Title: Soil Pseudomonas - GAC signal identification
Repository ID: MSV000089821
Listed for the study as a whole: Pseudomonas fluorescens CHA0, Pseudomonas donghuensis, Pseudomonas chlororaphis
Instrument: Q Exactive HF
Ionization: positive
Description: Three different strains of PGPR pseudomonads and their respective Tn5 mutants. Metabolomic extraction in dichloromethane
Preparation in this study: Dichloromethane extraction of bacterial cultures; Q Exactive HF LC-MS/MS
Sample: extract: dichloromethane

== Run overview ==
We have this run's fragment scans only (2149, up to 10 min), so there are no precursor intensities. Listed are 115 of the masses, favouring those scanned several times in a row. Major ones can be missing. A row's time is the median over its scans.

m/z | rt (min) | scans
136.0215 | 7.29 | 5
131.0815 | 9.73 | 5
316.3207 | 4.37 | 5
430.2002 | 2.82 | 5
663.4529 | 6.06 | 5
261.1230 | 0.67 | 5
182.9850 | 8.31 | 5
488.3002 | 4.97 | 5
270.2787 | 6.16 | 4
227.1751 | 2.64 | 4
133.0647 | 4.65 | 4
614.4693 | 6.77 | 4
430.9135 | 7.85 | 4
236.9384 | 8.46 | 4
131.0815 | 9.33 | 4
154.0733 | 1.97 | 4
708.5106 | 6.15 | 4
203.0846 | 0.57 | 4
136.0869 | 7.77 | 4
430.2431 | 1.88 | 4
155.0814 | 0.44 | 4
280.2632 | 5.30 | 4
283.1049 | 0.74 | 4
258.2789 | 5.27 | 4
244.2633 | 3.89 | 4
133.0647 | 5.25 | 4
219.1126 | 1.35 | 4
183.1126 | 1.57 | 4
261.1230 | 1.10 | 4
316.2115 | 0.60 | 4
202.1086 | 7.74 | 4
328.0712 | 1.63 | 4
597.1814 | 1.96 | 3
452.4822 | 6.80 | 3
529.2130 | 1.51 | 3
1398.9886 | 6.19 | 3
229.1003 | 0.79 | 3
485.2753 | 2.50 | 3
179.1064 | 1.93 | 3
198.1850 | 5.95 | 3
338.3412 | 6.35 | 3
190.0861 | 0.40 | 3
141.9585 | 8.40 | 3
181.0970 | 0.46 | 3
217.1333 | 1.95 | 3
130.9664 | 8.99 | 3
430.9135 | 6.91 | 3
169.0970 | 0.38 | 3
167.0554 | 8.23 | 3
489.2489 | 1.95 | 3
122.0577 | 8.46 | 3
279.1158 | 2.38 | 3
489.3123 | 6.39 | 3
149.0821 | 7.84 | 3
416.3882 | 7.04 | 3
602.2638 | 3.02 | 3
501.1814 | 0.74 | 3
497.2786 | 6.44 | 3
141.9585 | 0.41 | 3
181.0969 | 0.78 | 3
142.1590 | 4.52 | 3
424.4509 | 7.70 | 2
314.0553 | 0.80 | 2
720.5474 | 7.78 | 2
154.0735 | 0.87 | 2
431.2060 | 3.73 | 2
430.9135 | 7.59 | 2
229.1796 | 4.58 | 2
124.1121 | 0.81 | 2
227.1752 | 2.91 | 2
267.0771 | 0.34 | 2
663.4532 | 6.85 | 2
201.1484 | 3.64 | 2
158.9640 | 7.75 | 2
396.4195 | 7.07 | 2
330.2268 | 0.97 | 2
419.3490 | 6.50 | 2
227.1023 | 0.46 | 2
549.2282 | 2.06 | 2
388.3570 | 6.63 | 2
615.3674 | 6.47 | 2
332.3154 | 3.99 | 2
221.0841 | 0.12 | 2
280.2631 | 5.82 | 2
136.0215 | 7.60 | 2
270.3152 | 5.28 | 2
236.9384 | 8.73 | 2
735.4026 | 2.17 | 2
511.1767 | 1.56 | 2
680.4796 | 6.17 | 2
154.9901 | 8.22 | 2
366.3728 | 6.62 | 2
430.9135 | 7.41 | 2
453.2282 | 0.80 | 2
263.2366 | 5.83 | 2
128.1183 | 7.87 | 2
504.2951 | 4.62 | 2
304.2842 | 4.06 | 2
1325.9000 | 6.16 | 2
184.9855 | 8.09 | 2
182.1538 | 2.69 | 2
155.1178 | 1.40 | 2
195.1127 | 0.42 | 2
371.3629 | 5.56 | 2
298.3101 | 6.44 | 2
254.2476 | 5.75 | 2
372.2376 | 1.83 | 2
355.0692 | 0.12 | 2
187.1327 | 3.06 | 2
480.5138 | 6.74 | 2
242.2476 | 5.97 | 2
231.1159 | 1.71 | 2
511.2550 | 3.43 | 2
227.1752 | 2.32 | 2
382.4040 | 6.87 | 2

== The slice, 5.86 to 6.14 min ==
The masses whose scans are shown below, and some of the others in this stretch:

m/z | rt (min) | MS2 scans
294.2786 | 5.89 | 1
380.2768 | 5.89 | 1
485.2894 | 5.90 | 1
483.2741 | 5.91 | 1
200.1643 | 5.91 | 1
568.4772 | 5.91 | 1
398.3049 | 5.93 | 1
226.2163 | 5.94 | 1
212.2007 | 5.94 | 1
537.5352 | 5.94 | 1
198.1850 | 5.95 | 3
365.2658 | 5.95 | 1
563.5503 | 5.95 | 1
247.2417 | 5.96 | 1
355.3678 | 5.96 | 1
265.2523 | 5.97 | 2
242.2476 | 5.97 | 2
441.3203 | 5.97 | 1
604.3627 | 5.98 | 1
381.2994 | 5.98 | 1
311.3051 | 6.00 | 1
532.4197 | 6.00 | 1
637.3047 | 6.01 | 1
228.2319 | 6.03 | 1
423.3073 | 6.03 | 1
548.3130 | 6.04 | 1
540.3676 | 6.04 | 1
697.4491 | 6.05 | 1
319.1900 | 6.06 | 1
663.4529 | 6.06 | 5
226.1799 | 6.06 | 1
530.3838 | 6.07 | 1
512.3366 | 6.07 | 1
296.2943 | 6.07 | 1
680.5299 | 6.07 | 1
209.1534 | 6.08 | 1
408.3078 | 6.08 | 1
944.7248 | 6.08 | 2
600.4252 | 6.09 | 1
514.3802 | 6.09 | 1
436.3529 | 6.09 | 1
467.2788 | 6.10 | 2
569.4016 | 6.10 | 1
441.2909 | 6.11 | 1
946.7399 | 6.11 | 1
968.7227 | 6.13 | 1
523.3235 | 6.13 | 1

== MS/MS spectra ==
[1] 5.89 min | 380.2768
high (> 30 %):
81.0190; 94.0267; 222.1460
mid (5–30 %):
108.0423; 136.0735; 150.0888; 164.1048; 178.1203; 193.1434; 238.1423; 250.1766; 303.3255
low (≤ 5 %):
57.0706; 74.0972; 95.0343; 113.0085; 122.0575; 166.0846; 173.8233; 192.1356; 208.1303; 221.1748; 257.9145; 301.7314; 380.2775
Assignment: Ion formula probably C20H39NNaO4+. Another ion of the same compound would help confirm this.
Peak formulas, by exact mass:
94.0267: C3H5NNaO+
95.0343: C2H7O4+
108.0423: C4H7NNaO+
136.0735: C6H11NNaO+
150.0888: C7H13NNaO+
164.1048: C8H15NNaO+
166.0846: C7H13NNaO2+
178.1203: C9H17NNaO+
192.1356: C10H19NNaO+
193.1434: C9H21O4+
222.1460: C11H21NNaO2+
238.1423: C11H21NNaO3+
380.2775: C20H39NNaO4+ precursor

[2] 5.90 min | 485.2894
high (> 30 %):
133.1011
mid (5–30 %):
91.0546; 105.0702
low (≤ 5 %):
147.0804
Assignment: Likely CCCc1ccc(C2OC(C(O)CO)C3OC(c4ccc(CCC)cc4)OC(CCC)C3O2)cc1 (C29H40O6, [M+H]+). Likely class: Benzene and substituted derivatives.
Peak formulas, by exact mass:
91.0546: C7H7+ benzyl/tropylium
105.0702: C8H9+
133.1011: C10H13+
Candidates for C29H40O6 [M+H]+, with the chance of each:
CCCc1ccc(C2OC(C(O)CO)C3OC(c4ccc(CCC)cc4)OC(CCC)C3O2)cc1: 87%
not listed: 13%

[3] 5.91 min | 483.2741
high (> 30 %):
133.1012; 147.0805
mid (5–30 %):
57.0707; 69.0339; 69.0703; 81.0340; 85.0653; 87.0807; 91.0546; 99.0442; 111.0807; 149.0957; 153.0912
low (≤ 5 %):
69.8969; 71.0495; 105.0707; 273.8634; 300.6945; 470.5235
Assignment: Ion C29H39O6+, likely [M+H]+ of C29H38O6; structure open.
Peak formulas, by exact mass:
57.0707: C4H9+
69.0339: C4H5O+
69.0703: C5H9+
71.0495: C4H7O+
81.0340: C5H5O+
85.0653: C5H9O+
87.0807: C5H11O+
91.0546: C7H7+
99.0442: C5H7O2+
105.0707: C8H9+
111.0807: C7H11O+
133.1012: C10H13+
147.0805: C10H11O+
149.0957: C10H13O+
153.0912: C9H13O2+
Candidates for C29H38O6 [M+H]+, with the chance of each:
C=CCC1OC(c2ccc(CCC)cc2)OC2C(C(O)CO)OC(c3ccc(CCC)cc3)OC12: 45%
not listed: 55%

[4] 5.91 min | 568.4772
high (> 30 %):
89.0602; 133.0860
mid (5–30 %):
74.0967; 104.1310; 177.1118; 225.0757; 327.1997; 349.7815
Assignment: Ion C30H66NO8+, likely [M+NH4]+ of C30H62O8; structure open.
Candidates for C30H62O8 [M+NH4]+, with the chance of each:
CCCCCCCCCCCCCCCCOCCOCCOCCOCCOCCOCCOCCO: 43%
CCCCCCCCC(CCCCCC)COCCOCCOCCOCCOCCOCCOCCO: 4%
not listed: 53%

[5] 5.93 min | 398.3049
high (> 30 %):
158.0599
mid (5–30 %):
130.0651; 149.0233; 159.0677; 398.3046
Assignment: Ion formula probably C26H40NO2+.
Peak formulas, by exact mass:
130.0651: C9H8N+
158.0599: C10H8NO+
159.0677: C10H9NO+•
398.3046: C26H40NO2+ precursor
Candidates for C26H39NO2 [M+H]+, with the chance of each:
CCCCCCCCCCCCCCCC(=O)OCc1ccc2cccnc2c1 (in silico): 5%
quinolin-4-ylmethyl hexadecanoate, CCCCCCCCCCCCCCCC(=O)OCc1ccnc2ccccc12: 5%
not listed: 90%

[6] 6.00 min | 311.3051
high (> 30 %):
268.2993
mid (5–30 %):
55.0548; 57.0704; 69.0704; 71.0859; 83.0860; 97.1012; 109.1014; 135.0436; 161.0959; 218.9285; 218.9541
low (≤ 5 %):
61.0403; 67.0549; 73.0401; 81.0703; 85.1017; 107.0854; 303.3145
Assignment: Ion C19H39N2O+, likely [M+H]+ of C19H38N2O; structure open.
Peak formulas, by exact mass:
55.0548: C4H7+
57.0704: C4H9+
69.0704: C5H9+
71.0859: C5H11+
83.0860: C6H11+
85.1017: C6H13+
97.1012: C7H13+
109.1014: C8H13+
268.2993: C18H38N+
Candidates for C19H38N2O [M+H]+, with the chance of each:
[(Z)-octadec-9-enyl]urea, CCCCCCCCC=CCCCCCCCCNC(N)=O: 52%
not listed: 48%

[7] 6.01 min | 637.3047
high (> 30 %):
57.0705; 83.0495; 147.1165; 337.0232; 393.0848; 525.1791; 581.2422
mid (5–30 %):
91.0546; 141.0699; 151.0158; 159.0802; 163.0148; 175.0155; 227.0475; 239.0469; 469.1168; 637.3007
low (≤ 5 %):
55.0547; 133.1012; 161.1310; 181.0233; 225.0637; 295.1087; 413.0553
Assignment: [M+H]+ of C33H50O8P2; best candidate, uncertain: CC(C)(C)c1ccc(OP2(=O)OCC3(CO2)COP(=O)(Oc2ccc(C(C)(C)C)cc2C(C)(C)C)OC3)c(C(C)(C)C)c1. Likely class: Organic phosphoric acids and derivatives.
Peak formulas, by exact mass:
57.0705: C4H9+
83.0495: C5H7O+
91.0546: C7H7+
133.1012: C10H13+
141.0699: C11H9+
147.1165: C11H15+
151.0158: C4H8O4P+
159.0802: C11H11O+
163.0148: C5H8O4P+
175.0155: C6H8O4P+
227.0475: C10H12O4P+
239.0469: C11H12O4P+
337.0232: C11H15O8P2+
469.1168: C21H27O8P2+
581.2422: C29H43O8P2+
637.3007: C33H51O8P2+ precursor
Candidates for C33H50O8P2 [M+H]+, with the chance of each:
CC(C)(C)c1ccc(OP2(=O)OCC3(CO2)COP(=O)(Oc2ccc(C(C)(C)C)cc2C(C)(C)C)OC3)c(C(C)(C)C)c1: 65%
not listed: 35%

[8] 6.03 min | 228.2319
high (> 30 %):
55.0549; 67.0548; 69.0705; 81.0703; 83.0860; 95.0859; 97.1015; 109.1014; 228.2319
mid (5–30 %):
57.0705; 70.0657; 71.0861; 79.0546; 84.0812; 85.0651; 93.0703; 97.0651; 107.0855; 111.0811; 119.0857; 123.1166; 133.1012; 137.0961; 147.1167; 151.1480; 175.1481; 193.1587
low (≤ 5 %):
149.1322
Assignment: Ion C14H30NO+, likely [M+H]+ of C14H29NO; structure open.
Peak formulas, by exact mass:
55.0549: C4H7+
57.0705: C4H9+
67.0548: C5H7+
69.0705: C5H9+
70.0657: C4H8N+
71.0861: C5H11+
79.0546: C6H7+
81.0703: C6H9+
83.0860: C6H11+
84.0812: C5H10N+
85.0651: C5H9O+
93.0703: C7H9+
95.0859: C7H11+
97.0651: C6H9O+
97.1015: C7H13+
107.0855: C8H11+
109.1014: C8H13+
111.0811: C7H11O+
123.1166: C9H15+
151.1480: C11H19+
228.2319: C14H30NO+ precursor

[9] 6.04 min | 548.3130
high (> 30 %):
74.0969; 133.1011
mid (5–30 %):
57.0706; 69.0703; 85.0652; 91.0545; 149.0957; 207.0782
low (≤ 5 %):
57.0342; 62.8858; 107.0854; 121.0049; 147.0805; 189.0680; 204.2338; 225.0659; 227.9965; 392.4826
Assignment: By mass alone: 133.1011 C10H13+, 91.0545 C7H7+, 85.0652 C5H9O+, 74.0969 C4H12N+, 69.0703 C5H9+. Formula: undetermined. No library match.

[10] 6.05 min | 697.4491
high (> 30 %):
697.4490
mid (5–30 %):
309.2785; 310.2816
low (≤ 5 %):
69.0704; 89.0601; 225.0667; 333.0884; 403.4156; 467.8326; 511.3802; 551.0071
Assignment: By mass alone: 89.0601 C4H9O2+, 69.0704 C5H9+. Formula: undetermined. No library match.

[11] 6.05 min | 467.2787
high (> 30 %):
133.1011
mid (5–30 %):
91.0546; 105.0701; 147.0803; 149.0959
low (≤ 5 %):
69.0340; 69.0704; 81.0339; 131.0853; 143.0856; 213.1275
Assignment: Ion formula probably C29H39O5+.
Peak formulas, by exact mass:
69.0340: C4H5O+
91.0546: C7H7+
105.0701: C8H9+
133.1011: C10H13+
147.0803: C10H11O+
149.0959: C10H13O+

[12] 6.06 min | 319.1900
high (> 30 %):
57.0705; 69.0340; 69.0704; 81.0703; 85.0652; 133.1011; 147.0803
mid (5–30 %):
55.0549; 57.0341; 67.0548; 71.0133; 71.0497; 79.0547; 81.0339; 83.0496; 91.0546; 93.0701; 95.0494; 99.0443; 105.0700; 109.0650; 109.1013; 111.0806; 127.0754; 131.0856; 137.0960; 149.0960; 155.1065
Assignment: Ion C19H27O4+, likely [M+H]+ of C19H26O4; structure open.
Peak formulas, by exact mass:
55.0549: C4H7+
57.0341: C3H5O+
57.0705: C4H9+
67.0548: C5H7+
69.0340: C4H5O+
69.0704: C5H9+
71.0133: C3H3O2+
71.0497: C4H7O+
79.0547: C6H7+
81.0339: C5H5O+
81.0703: C6H9+
83.0496: C5H7O+
85.0652: C5H9O+
91.0546: C7H7+
93.0701: C7H9+
95.0494: C6H7O+
99.0443: C5H7O2+
105.0700: C8H9+
109.0650: C7H9O+
109.1013: C8H13+
111.0806: C7H11O+
127.0754: C7H11O2+
131.0856: C10H11+
133.1011: C10H13+
137.0960: C9H13O+
147.0803: C10H11O+
149.0960: C10H13O+
155.1065: C9H15O2+

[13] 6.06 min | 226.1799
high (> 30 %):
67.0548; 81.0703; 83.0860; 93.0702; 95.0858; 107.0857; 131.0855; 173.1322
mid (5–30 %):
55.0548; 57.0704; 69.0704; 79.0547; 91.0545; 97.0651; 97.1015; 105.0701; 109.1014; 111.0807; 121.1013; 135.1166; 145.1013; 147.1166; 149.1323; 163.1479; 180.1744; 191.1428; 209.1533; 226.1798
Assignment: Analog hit: Brassylic acid | O=C(O)CCCCCCCCCCCC(=O)O | [M+H-H2O]+ | delta -0.9840 | +HN -O. Ion formula C13H24NO2+. Likely change: O replaced by NH (such as acid to amide). The scaffold is a hypothesis.
Peak formulas, by exact mass:
79.0547: C6H7+
81.0703: C6H9+
83.0860: C6H11+
91.0545: C7H7+
93.0702: C7H9+
95.0858: C7H11+
97.0651: C6H9O+
97.1015: C7H13+
105.0701: C8H9+
107.0857: C8H11+
109.1014: C8H13+
111.0807: C7H11O+
121.1013: C9H13+
131.0855: C10H11+
135.1166: C10H15+
145.1013: C11H13+
147.1166: C11H15+
149.1323: C11H17+
163.1479: C12H19+
173.1322: C13H17+
180.1744: C12H22N+
191.1428: C13H19O+
209.1533: C13H21O2+
226.1798: C13H24NO2+ precursor

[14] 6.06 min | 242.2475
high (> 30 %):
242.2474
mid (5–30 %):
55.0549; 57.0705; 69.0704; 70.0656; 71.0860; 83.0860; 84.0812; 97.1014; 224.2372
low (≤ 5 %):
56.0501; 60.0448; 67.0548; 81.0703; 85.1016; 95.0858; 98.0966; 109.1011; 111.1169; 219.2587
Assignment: Ion C15H32NO+, likely [M+H]+ of C15H31NO; structure open.
Peak formulas, by exact mass:
55.0549: C4H7+
56.0501: C3H6N+
57.0705: C4H9+
67.0548: C5H7+
69.0704: C5H9+
70.0656: C4H8N+
71.0860: C5H11+
81.0703: C6H9+
83.0860: C6H11+
84.0812: C5H10N+
85.1016: C6H13+
95.0858: C7H11+
97.1014: C7H13+
98.0966: C6H12N+
111.1169: C8H15+
224.2372: C15H30N+
242.2474: C15H32NO+ precursor

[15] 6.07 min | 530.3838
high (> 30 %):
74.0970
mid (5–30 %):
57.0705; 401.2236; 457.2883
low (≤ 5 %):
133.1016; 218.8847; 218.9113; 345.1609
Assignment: Ion formula probably C32H52NO5+. This scan alone may not settle the call.
Peak formulas, by exact mass:
57.0705: C4H9+
74.0970: C4H12N+
133.1016: C10H13+

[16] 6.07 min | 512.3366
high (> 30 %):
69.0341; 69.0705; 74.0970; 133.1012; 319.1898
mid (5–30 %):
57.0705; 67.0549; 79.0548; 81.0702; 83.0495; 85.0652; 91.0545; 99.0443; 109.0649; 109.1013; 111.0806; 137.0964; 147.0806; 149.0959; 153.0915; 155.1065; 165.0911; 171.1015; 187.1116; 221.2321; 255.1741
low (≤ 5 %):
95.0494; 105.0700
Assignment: Ion C31H46NO5+, likely [M+H]+ of C31H45NO5; structure open.
Peak formulas, by exact mass:
57.0705: C4H9+
67.0549: C5H7+
69.0341: C4H5O+
69.0705: C5H9+
74.0970: C4H12N+
79.0548: C6H7+
81.0702: C6H9+
83.0495: C5H7O+
85.0652: C5H9O+
91.0545: C7H7+
95.0494: C6H7O+
99.0443: C5H7O2+
105.0700: C8H9+
109.0649: C7H9O+
109.1013: C8H13+
111.0806: C7H11O+
133.1012: C10H13+
137.0964: C9H13O+
147.0806: C10H11O+
149.0959: C10H13O+
153.0915: C9H13O2+
155.1065: C9H15O2+
165.0911: C10H13O2+
171.1015: C9H15O3+
187.1116: C13H15O+
255.1741: C18H23O+
319.1898: C19H27O4+

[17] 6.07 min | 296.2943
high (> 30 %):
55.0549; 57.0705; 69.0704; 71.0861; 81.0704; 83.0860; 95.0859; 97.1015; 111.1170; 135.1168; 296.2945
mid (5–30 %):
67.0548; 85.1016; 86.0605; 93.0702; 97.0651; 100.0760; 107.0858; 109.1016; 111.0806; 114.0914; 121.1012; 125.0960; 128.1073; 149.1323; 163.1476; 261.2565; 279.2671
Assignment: Composition C19H38NO+; not identified further. Likely class: Fatty Acyls.
Peak formulas, by exact mass:
55.0549: C4H7+
57.0705: C4H9+
67.0548: C5H7+
69.0704: C5H9+
71.0861: C5H11+
81.0704: C6H9+
83.0860: C6H11+
85.1016: C6H13+
86.0605: C4H8NO+
93.0702: C7H9+
95.0859: C7H11+
97.0651: C6H9O+
97.1015: C7H13+
100.0760: C5H10NO+
107.0858: C8H11+
109.1016: C8H13+
111.0806: C7H11O+
111.1170: C8H15+
114.0914: C6H12NO+
121.1012: C9H13+
125.0960: C8H13O+
128.1073: C7H14NO+
135.1168: C10H15+
149.1323: C11H17+
296.2945: C19H38NO+ precursor

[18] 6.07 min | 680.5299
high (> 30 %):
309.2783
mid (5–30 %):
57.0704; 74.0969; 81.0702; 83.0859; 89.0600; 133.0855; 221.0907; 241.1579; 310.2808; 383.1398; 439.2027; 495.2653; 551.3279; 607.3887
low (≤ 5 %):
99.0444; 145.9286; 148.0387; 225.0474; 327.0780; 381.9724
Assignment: By mass alone: 89.0600 C4H9O2+, 83.0859 C6H11+, 81.0702 C6H9+, 74.0969 C4H12N+, 57.0704 C4H9+. Formula: undetermined. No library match.

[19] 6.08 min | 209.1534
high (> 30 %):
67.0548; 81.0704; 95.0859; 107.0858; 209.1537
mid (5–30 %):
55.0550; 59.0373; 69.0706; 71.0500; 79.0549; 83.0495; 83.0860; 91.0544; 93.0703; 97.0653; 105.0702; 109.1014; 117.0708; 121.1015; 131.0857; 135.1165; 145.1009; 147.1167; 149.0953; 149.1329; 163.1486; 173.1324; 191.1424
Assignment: Composition C13H21O2+; not identified further.
Peak formulas, by exact mass:
55.0550: C4H7+
67.0548: C5H7+
69.0706: C5H9+
71.0500: C4H7O+
79.0549: C6H7+
81.0704: C6H9+
83.0495: C5H7O+
83.0860: C6H11+
91.0544: C7H7+
93.0703: C7H9+
95.0859: C7H11+
97.0653: C6H9O+
105.0702: C8H9+
107.0858: C8H11+
109.1014: C8H13+
121.1015: C9H13+
131.0857: C10H11+
135.1165: C10H15+
145.1009: C11H13+
147.1167: C11H15+
149.0953: C10H13O+
149.1329: C11H17+
163.1486: C12H19+
173.1324: C13H17+
191.1424: C13H19O+
209.1537: C13H21O2+ precursor

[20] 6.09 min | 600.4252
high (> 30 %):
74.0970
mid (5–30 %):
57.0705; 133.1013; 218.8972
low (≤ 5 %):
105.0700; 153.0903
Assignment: Candidate ion formulas, none certain: C36H58NO6+ 0.78. Assuming C36H58NO6+: peaks explained: 133.1013 C10H13+, 57.0705 C4H9+. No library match.

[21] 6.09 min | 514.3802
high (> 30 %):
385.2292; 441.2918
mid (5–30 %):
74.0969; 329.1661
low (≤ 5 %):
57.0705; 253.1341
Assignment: By mass alone: 74.0969 C4H12N+. Candidate ion formulas, none certain: C32H53NO2P+ 0.22. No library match.

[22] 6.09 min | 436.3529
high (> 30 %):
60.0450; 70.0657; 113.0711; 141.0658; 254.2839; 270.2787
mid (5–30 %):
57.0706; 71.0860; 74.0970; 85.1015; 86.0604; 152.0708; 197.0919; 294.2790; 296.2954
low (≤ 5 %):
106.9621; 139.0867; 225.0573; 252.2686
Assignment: By mass alone: 152.0708 C8H10NO2+, 141.0658 C6H9N2O2+, 113.0711 C5H9N2O+, 86.0604 C4H8NO+, 85.1015 C6H13+, 71.0860 C5H11+, 70.0657 C4H8N+. Formula: undetermined. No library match.

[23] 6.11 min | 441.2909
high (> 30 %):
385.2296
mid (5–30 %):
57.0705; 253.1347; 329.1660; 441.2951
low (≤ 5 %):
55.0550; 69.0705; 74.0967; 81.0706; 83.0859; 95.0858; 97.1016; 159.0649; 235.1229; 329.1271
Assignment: Precursor loses C4H8 to 385.2296. Candidate ion formulas, none certain: C28H42O2P+ 0.11. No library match.

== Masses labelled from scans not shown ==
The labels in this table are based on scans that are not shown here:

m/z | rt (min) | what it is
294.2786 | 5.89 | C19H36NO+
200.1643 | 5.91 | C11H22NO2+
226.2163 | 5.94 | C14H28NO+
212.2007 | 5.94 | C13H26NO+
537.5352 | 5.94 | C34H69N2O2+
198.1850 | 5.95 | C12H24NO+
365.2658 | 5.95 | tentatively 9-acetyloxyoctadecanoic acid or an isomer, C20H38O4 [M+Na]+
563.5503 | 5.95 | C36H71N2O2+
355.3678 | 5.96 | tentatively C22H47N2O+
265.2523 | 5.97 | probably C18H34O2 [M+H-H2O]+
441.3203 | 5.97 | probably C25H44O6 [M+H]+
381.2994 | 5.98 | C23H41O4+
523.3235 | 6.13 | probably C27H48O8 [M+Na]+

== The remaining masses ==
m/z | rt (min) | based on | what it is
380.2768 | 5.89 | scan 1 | tentatively C20H39NNaO4+
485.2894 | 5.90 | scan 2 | likely CCCc1ccc(C2OC(C(O)CO)C3OC(c4ccc(CCC)cc4)OC(CCC)C3O2)cc1, C29H40O6 [M+H]+
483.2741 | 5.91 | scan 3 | probably C29H38O6 [M+H]+
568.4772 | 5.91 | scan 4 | probably C30H62O8 [M+NH4]+
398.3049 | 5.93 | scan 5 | tentatively C26H40NO2+
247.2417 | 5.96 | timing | probably [M+H-2H2O]+ of the molecule that gives 265.2523 (C18H34O2)
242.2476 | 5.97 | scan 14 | probably C15H31NO [M+H]+
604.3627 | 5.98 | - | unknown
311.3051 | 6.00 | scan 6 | probably C19H38N2O [M+H]+
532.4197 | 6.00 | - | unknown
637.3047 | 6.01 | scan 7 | tentatively CC(C)(C)c1ccc(OP2(=O)OCC3(CO2)COP(=O)(Oc2ccc(C(C)(C)C)cc2C(C)(C)C)OC3)c(C(C)(C)C)c1, C33H50O8P2 [M+H]+, usually a lab contaminant
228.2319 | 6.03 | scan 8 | probably C14H29NO [M+H]+
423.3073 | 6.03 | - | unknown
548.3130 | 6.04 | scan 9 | unknown
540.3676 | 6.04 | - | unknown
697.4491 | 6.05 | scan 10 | unknown
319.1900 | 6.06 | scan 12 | probably C19H26O4 [M+H]+
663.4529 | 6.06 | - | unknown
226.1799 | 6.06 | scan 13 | C13H24NO2+
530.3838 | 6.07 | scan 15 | tentatively C32H52NO5+
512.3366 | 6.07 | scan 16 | probably C31H45NO5 [M+H]+
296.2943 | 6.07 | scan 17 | C19H38NO+
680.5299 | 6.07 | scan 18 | unknown
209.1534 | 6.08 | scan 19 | C13H21O2+
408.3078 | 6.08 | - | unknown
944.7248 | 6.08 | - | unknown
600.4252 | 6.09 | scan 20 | unknown
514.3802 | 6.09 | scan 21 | unknown
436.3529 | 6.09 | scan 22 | unknown
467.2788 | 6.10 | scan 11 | tentatively C29H39O5+
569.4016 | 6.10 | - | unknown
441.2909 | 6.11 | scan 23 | unknown
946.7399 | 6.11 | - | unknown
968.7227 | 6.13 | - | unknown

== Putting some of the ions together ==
- At 5.97 min, 2 masses probably come from one molecule, C18H34O2: 265.2523 [M+H-H2O]+ and 247.2417 [M+H-2H2O]+.